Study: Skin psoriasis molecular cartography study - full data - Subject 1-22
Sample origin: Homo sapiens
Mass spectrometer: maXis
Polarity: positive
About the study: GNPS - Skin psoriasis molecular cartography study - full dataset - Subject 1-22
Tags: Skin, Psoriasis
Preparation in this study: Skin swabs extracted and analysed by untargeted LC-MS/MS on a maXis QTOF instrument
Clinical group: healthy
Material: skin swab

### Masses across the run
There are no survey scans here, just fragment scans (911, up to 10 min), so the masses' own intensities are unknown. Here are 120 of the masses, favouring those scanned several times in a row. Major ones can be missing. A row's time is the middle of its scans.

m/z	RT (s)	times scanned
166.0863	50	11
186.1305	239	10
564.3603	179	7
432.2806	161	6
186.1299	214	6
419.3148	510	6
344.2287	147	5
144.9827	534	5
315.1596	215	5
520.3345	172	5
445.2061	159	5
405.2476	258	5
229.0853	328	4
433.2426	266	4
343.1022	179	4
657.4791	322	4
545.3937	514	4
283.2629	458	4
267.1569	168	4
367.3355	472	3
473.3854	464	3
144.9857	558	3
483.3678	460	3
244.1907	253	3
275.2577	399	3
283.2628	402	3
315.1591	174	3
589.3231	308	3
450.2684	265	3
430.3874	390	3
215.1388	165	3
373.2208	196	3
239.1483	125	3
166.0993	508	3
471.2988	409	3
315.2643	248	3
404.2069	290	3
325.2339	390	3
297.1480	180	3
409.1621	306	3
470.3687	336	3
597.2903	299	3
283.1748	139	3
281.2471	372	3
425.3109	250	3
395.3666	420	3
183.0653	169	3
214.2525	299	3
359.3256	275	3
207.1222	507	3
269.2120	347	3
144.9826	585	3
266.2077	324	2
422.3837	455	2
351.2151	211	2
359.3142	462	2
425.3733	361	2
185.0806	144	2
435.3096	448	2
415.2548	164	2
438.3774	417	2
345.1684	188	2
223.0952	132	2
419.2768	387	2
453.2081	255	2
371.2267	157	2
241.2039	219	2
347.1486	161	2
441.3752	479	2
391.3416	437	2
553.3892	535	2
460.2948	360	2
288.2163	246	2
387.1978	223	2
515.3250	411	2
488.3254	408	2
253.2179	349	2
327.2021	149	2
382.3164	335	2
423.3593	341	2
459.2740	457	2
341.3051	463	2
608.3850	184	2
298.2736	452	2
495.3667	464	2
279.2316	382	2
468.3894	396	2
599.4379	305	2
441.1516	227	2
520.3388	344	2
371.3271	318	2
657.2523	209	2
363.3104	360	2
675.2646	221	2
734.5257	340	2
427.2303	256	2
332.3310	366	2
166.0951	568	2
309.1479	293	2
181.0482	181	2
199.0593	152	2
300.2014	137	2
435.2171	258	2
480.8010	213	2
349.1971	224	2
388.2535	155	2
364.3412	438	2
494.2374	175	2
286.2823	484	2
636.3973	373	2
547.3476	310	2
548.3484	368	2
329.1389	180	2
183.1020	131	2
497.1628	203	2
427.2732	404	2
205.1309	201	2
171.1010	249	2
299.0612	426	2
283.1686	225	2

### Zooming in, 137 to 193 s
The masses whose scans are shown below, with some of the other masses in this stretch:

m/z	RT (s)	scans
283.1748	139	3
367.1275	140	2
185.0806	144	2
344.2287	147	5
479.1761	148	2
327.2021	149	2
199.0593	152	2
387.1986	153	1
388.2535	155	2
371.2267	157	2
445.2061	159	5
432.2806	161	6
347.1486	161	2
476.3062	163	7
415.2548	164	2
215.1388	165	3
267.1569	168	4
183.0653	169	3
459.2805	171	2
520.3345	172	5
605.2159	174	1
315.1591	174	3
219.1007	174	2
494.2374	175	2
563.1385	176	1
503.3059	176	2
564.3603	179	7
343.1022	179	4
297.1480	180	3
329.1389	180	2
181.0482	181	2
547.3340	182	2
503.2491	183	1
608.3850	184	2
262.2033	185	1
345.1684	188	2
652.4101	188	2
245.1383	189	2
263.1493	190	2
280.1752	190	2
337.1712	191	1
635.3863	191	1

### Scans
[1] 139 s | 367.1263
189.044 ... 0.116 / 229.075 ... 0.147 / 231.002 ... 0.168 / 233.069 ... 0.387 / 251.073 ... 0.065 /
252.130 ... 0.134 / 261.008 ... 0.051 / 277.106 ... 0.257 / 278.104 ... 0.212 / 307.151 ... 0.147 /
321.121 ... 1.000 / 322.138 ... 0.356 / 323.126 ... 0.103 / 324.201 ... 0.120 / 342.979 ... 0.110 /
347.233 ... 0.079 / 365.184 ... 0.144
Ranked ion formulas (unconfirmed): C13H24N2O8P+, score 0.09. Mass differences fit CH2O2 to 321.121.

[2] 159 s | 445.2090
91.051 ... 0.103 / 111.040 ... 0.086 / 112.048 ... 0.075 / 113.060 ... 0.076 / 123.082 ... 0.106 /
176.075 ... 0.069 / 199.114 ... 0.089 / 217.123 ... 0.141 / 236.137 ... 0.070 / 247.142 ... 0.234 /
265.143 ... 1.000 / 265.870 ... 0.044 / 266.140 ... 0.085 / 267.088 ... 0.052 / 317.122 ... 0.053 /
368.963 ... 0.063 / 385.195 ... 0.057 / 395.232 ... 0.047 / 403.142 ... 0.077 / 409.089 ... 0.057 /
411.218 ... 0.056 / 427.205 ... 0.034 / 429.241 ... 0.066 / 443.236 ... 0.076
[M+H]+ of C21H32O10; a weak lead is dihydrophaseic acid 4-O-glucoside, CC(C=CC1(O)C2(C)COC1(C)CC(OC1OC(CO)C(O)C(O)C1O)C2)=CC(=O)O or something close to it.
Possible structures for C21H32O10 [M+H]+ (probability): dihydrophaseic acid 4-O-glucoside, CC(C=CC1(O)C2(C)COC1(C)CC(OC1OC(CO)C(O)C(O)C1O)C2)=CC(=O)O 43%; none of these 57%
Assigned peaks: 113.060 = C6H9O2+; 217.123 = C14H17O2+; 265.143 = C15H21O4+; 267.088 = C13H15O6+; 317.122 = C14H21O8+

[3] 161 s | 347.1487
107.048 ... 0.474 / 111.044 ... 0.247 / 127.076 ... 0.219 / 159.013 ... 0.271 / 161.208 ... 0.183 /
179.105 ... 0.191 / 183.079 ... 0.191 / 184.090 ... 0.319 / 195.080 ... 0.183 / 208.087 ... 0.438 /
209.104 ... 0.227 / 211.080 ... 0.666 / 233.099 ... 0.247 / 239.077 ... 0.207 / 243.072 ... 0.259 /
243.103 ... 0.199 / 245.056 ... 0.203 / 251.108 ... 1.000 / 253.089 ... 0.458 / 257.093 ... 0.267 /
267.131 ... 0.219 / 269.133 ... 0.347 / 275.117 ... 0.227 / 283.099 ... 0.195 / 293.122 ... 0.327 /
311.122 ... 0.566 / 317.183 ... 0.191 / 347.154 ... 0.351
Tentative composition C19H23O6+. A better scan would help confirm this. Much of the strong signal is not assigned to this ion.

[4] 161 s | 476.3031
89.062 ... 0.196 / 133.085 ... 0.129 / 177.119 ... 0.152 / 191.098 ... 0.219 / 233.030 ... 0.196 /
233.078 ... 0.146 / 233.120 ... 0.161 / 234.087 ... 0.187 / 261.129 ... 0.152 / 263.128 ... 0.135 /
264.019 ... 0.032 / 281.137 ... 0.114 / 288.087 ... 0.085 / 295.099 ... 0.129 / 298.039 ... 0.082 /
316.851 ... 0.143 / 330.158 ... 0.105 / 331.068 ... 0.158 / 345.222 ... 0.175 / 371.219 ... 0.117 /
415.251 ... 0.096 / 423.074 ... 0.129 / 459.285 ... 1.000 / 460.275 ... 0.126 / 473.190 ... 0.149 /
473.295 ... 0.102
Tentative composition C20H46NO11+. A better scan would help confirm this. Much of the strong signal is not assigned to this ion.

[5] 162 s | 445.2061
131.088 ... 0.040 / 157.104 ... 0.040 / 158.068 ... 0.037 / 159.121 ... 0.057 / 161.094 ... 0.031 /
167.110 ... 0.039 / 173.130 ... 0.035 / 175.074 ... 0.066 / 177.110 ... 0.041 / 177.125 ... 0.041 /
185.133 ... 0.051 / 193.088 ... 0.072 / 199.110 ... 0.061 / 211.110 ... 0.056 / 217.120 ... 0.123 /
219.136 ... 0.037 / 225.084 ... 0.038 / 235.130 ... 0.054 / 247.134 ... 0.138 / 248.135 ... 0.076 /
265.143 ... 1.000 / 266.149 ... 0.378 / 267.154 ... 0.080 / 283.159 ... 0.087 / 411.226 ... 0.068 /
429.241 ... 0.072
Ion C21H33O10+, likely [M+H]+ of C21H32O10; structure open. A better scan would help confirm this.
Possible structures for C21H32O10 [M+H]+ (probability): dihydrophaseic acid 4-O-glucoside, CC(C=CC1(O)C2(C)COC1(C)CC(OC1OC(CO)C(O)C(O)C1O)C2)=CC(=O)O 35%; none of these 65%
Assigned peaks: 175.074 = C11H11O2+; 185.133 = C14H17+; 199.110 = C14H15O+; 211.110 = C15H15O+; 247.134 = C15H19O3+; 265.143 = C15H21O4+

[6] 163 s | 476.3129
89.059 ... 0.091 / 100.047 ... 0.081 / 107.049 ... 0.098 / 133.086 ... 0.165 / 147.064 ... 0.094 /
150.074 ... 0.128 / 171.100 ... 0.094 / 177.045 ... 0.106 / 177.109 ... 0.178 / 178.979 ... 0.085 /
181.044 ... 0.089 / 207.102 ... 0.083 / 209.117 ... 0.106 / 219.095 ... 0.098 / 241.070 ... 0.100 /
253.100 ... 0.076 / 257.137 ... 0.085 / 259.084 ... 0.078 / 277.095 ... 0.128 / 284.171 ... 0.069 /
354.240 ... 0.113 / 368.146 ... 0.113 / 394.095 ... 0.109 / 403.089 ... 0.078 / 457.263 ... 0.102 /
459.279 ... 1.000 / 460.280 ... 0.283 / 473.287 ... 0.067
Tentative composition C26H42N3O5+. A better scan would help confirm this.

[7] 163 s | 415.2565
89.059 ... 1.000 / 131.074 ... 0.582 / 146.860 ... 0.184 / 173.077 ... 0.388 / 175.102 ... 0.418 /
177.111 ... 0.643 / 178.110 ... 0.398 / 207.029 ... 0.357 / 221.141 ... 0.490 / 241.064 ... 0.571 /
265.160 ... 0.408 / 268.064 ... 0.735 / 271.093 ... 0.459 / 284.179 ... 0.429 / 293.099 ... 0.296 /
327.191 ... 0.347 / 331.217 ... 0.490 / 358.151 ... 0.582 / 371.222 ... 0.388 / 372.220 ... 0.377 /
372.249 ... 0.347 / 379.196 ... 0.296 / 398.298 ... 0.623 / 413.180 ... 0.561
Composition C18H39O10+; not identified further. A better scan would help confirm this. Much of the strong signal is not assigned to this ion.

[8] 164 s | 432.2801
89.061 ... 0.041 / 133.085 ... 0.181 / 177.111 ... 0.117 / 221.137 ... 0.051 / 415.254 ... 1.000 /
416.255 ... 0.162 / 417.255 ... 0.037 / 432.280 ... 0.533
[M+NH4]+ of C18H38O10, probably Nonaethylene glycol, OCCOCCOCCOCCOCCOCCOCCOCCOCCO. Likely class: Organooxygen compounds.
Possible structures for C18H38O10 [M+NH4]+ (probability): Nonaethylene glycol, OCCOCCOCCOCCOCCOCCOCCOCCOCCO 87%; none of these 13%
Assigned peaks: 89.061 = C4H9O2+; 133.085 = C6H13O3+; 177.111 = C8H17O4+; 221.137 = C10H21O5+; 415.254 = C18H39O10+; 432.280 = C18H42NO10+ (precursor)

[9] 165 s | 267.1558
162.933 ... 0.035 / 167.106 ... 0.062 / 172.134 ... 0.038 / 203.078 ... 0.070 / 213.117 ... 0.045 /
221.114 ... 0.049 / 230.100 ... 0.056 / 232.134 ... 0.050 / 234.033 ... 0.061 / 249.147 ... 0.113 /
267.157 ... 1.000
Tentative composition C13H24NaO4+. A better scan would help confirm this.

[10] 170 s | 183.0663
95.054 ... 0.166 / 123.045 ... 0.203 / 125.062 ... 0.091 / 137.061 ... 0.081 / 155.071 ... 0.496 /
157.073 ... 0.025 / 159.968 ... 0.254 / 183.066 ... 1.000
[M+H]+ of C9H10O4; a weak lead is Syringaldehyde, COc1cc(C=O)cc(OC)c1O or something close to it. Likely class: Phenols.
Possible structures for C9H10O4 [M+H]+ (probability): Syringaldehyde, COc1cc(C=O)cc(OC)c1O 25%; COC1=C(OC)C2OC2(C=O)C=C1 11%; none of these 64%
Assigned peaks: 123.045 = C7H7O2+; 137.061 = C8H9O2+; 155.071 = C8H11O3+; 183.066 = C9H11O4+ (precursor)

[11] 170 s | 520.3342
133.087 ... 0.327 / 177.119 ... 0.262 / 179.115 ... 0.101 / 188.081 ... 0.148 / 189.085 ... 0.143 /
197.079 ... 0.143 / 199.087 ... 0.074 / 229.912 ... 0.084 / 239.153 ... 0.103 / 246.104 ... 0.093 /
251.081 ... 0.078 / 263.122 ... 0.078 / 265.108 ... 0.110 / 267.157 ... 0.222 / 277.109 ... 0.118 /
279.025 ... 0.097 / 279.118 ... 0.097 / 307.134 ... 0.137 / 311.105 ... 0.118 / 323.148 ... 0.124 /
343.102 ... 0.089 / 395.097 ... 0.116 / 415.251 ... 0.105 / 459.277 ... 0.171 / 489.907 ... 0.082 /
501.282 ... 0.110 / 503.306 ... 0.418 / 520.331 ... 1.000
Composition C22H50NO12+; not identified further. A better scan would help confirm this.

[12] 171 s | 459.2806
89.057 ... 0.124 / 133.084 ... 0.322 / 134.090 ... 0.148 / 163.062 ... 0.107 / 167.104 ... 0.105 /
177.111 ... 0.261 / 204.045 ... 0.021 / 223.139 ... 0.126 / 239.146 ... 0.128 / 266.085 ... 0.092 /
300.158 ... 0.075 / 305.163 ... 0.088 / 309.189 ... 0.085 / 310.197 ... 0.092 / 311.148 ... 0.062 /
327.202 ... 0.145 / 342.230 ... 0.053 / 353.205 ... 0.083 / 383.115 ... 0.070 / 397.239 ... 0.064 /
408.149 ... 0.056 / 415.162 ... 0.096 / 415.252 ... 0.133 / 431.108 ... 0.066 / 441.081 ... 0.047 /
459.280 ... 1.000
Composition C20H43O11+; not identified further.

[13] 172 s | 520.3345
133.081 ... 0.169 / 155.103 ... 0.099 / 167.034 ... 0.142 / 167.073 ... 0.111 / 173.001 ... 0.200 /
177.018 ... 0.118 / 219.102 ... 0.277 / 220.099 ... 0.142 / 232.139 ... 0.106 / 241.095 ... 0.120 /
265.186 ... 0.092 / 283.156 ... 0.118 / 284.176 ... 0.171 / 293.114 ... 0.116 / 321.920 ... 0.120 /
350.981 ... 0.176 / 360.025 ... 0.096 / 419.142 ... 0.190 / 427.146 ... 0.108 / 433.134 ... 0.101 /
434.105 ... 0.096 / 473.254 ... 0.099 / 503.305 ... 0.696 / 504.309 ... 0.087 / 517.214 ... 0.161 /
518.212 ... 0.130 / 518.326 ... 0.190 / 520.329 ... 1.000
Composition C22H50NO12+; not identified further. A better scan would help confirm this.

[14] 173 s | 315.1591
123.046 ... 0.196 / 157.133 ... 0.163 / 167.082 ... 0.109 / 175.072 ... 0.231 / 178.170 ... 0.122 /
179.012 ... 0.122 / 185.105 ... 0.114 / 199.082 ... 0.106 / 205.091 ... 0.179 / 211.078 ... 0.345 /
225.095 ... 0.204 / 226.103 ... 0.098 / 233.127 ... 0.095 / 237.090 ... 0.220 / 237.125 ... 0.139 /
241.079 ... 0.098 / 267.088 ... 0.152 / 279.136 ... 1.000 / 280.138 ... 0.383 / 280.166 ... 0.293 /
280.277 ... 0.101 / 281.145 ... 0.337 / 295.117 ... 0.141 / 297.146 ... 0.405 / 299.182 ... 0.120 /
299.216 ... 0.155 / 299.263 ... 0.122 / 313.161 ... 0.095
Ion C19H23O4+, likely [M+H]+ of C19H22O4; structure open. Much of the strong signal is not assigned to this ion.

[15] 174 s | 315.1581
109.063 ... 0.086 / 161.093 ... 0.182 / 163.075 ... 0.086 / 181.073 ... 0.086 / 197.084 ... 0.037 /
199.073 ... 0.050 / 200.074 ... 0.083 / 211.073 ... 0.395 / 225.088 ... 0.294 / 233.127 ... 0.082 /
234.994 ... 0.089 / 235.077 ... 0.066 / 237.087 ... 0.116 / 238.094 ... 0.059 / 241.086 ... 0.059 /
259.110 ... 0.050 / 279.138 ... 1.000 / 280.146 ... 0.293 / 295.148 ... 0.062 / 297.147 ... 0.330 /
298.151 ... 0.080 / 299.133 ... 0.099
Composition C19H23O4+; not identified further. A better scan would help confirm this.
Assigned peaks: 109.063 = C7H9O+; 163.075 = C10H11O2+; 241.086 = C15H13O3+; 279.138 = C19H19O2+; 280.146 = C19H20O2+•; 297.147 = C19H21O3+

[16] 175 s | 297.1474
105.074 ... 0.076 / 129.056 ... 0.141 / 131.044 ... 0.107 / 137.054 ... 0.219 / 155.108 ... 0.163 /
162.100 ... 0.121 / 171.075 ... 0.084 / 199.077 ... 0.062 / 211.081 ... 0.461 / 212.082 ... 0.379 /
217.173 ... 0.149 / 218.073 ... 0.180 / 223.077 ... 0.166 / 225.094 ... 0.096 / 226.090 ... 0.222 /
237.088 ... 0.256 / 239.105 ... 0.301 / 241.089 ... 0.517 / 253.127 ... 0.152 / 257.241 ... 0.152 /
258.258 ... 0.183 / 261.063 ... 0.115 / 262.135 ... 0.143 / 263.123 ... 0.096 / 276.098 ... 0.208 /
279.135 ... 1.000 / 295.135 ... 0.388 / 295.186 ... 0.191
Tentative composition C19H21O3+.

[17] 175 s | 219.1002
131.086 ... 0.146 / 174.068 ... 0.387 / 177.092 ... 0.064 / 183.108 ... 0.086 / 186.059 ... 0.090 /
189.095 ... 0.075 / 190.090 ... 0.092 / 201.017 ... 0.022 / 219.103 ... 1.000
Composition C13H15O3+; not identified further. A better scan would help confirm this.
Assigned peaks: 131.086 = C10H11+; 174.068 = C11H10O2+•; 219.103 = C13H15O3+ (precursor)

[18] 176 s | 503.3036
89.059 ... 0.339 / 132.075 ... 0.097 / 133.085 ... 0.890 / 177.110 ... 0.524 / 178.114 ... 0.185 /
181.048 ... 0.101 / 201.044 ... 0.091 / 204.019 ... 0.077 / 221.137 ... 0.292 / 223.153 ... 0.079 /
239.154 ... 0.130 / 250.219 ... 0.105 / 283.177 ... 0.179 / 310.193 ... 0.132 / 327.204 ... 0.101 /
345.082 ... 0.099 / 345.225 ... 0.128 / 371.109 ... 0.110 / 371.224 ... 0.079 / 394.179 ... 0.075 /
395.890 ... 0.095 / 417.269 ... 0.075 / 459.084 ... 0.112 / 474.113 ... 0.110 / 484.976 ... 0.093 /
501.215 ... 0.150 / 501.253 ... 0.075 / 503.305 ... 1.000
[M+H]+ of C22H46O12, probably undecaethylene glycol, OCCOCCOCCOCCOCCOCCOCCOCCOCCOCCOCCO.

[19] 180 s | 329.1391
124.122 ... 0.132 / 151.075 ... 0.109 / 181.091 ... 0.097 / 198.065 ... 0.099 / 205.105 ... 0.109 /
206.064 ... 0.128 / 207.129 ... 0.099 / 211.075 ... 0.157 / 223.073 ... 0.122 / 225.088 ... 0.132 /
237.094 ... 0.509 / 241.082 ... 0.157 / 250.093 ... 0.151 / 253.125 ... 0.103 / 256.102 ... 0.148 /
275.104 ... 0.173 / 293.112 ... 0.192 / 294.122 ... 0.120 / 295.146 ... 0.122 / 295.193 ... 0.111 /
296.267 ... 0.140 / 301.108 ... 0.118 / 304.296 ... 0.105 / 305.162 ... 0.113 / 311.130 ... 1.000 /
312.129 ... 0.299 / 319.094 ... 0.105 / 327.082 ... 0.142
Ion C19H21O5+, likely [M+H]+ of C19H20O5; structure open. Much of the strong signal is not assigned to this ion.

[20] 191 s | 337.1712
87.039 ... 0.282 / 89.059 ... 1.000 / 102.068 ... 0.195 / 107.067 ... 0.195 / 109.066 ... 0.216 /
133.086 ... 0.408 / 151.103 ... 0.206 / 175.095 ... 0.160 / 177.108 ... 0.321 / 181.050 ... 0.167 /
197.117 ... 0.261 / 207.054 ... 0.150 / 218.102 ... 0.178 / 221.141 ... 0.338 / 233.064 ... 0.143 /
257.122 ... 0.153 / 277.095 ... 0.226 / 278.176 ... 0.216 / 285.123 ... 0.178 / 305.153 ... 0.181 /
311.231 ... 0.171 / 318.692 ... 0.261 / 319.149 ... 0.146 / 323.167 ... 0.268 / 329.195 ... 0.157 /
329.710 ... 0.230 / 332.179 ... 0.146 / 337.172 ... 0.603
Fragments with one fitting formula: 109.066 C7H9O+, 89.059 C4H9O2+. Often a marker: 89.059 (polyethylene glycol unit); isomers are possible.

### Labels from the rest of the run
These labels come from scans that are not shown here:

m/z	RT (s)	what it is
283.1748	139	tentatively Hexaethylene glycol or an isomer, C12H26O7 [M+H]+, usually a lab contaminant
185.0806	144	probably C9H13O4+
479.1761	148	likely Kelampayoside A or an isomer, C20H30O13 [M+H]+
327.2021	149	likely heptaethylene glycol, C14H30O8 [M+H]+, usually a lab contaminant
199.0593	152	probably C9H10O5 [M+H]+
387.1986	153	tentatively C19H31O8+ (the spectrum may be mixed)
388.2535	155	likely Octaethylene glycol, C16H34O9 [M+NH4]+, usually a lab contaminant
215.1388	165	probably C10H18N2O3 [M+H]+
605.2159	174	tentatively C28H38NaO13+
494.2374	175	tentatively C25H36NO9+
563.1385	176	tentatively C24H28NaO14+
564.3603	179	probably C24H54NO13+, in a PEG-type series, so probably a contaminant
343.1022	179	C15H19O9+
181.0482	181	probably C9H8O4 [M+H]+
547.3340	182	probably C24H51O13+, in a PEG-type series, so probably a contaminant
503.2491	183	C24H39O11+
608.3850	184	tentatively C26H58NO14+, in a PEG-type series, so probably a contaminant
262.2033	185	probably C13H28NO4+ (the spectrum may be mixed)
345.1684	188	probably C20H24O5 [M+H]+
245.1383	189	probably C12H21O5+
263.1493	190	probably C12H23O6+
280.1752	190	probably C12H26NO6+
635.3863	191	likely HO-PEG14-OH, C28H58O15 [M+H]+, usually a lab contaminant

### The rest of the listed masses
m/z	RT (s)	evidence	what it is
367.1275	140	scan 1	unlabelled
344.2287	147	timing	probably [M+NH4]+ of the molecule that gives 327.2021 (likely heptaethylene glycol), usually a lab contaminant
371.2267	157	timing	probably [M+H]+ of the molecule that gives 388.2535 (likely Octaethylene glycol), usually a lab contaminant
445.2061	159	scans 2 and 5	tentatively dihydrophaseic acid 4-O-glucoside or an isomer, C21H32O10 [M+H]+
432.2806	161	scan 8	likely Nonaethylene glycol, C18H38O10 [M+NH4]+, usually a lab contaminant
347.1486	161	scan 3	tentatively C19H23O6+ (the spectrum may be mixed)
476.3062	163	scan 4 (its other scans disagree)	tentatively C20H46NO11+ (the spectrum may be mixed)
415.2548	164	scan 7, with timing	probably [M+H]+ of the molecule that gives 432.2806 (likely Nonaethylene glycol), usually a lab contaminant
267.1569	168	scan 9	tentatively C13H24NaO4+
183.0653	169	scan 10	tentatively Syringaldehyde or an isomer, C9H10O4 [M+H]+
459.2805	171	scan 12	probably C20H43O11+, in a PEG-type series, so probably a contaminant
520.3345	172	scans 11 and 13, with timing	probably [M+NH4]+ of the molecule that gives 503.3059 (likely undecaethylene glycol), usually a lab contaminant
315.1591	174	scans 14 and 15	probably C19H22O4 [M+H]+ (the spectrum may be mixed)
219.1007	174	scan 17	probably C13H15O3+
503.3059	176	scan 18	likely undecaethylene glycol, C22H46O12 [M+H]+, usually a lab contaminant
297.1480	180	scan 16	tentatively C19H21O3+
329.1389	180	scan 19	probably C19H20O5 [M+H]+ (the spectrum may be mixed)
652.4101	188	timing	probably [M+NH4]+ of the molecule that gives 635.3863 (likely HO-PEG14-OH), usually a lab contaminant
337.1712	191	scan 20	unlabelled

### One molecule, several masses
- At 149 s, 2 masses probably come from one molecule, likely heptaethylene glycol (C14H30O8), usually a lab contaminant: 327.2021 [M+H]+ and 344.2287 [M+NH4]+.
- At 155 s, 2 masses probably come from one molecule, likely Octaethylene glycol (C16H34O9), usually a lab contaminant: 388.2535 [M+NH4]+ and 371.2267 [M+H]+.
- At 161 s, 2 masses probably come from one molecule, likely Nonaethylene glycol (C18H38O10), usually a lab contaminant: 432.2806 [M+NH4]+ and 415.2548 [M+H]+.
- At 176 s, 2 masses probably come from one molecule, likely undecaethylene glycol (C22H46O12), usually a lab contaminant: 503.3059 [M+H]+ and 520.3345 [M+NH4]+.
- At 191 s, 2 masses probably come from one molecule, likely HO-PEG14-OH (C28H58O15), usually a lab contaminant: 635.3863 [M+H]+ and 652.4101 [M+NH4]+.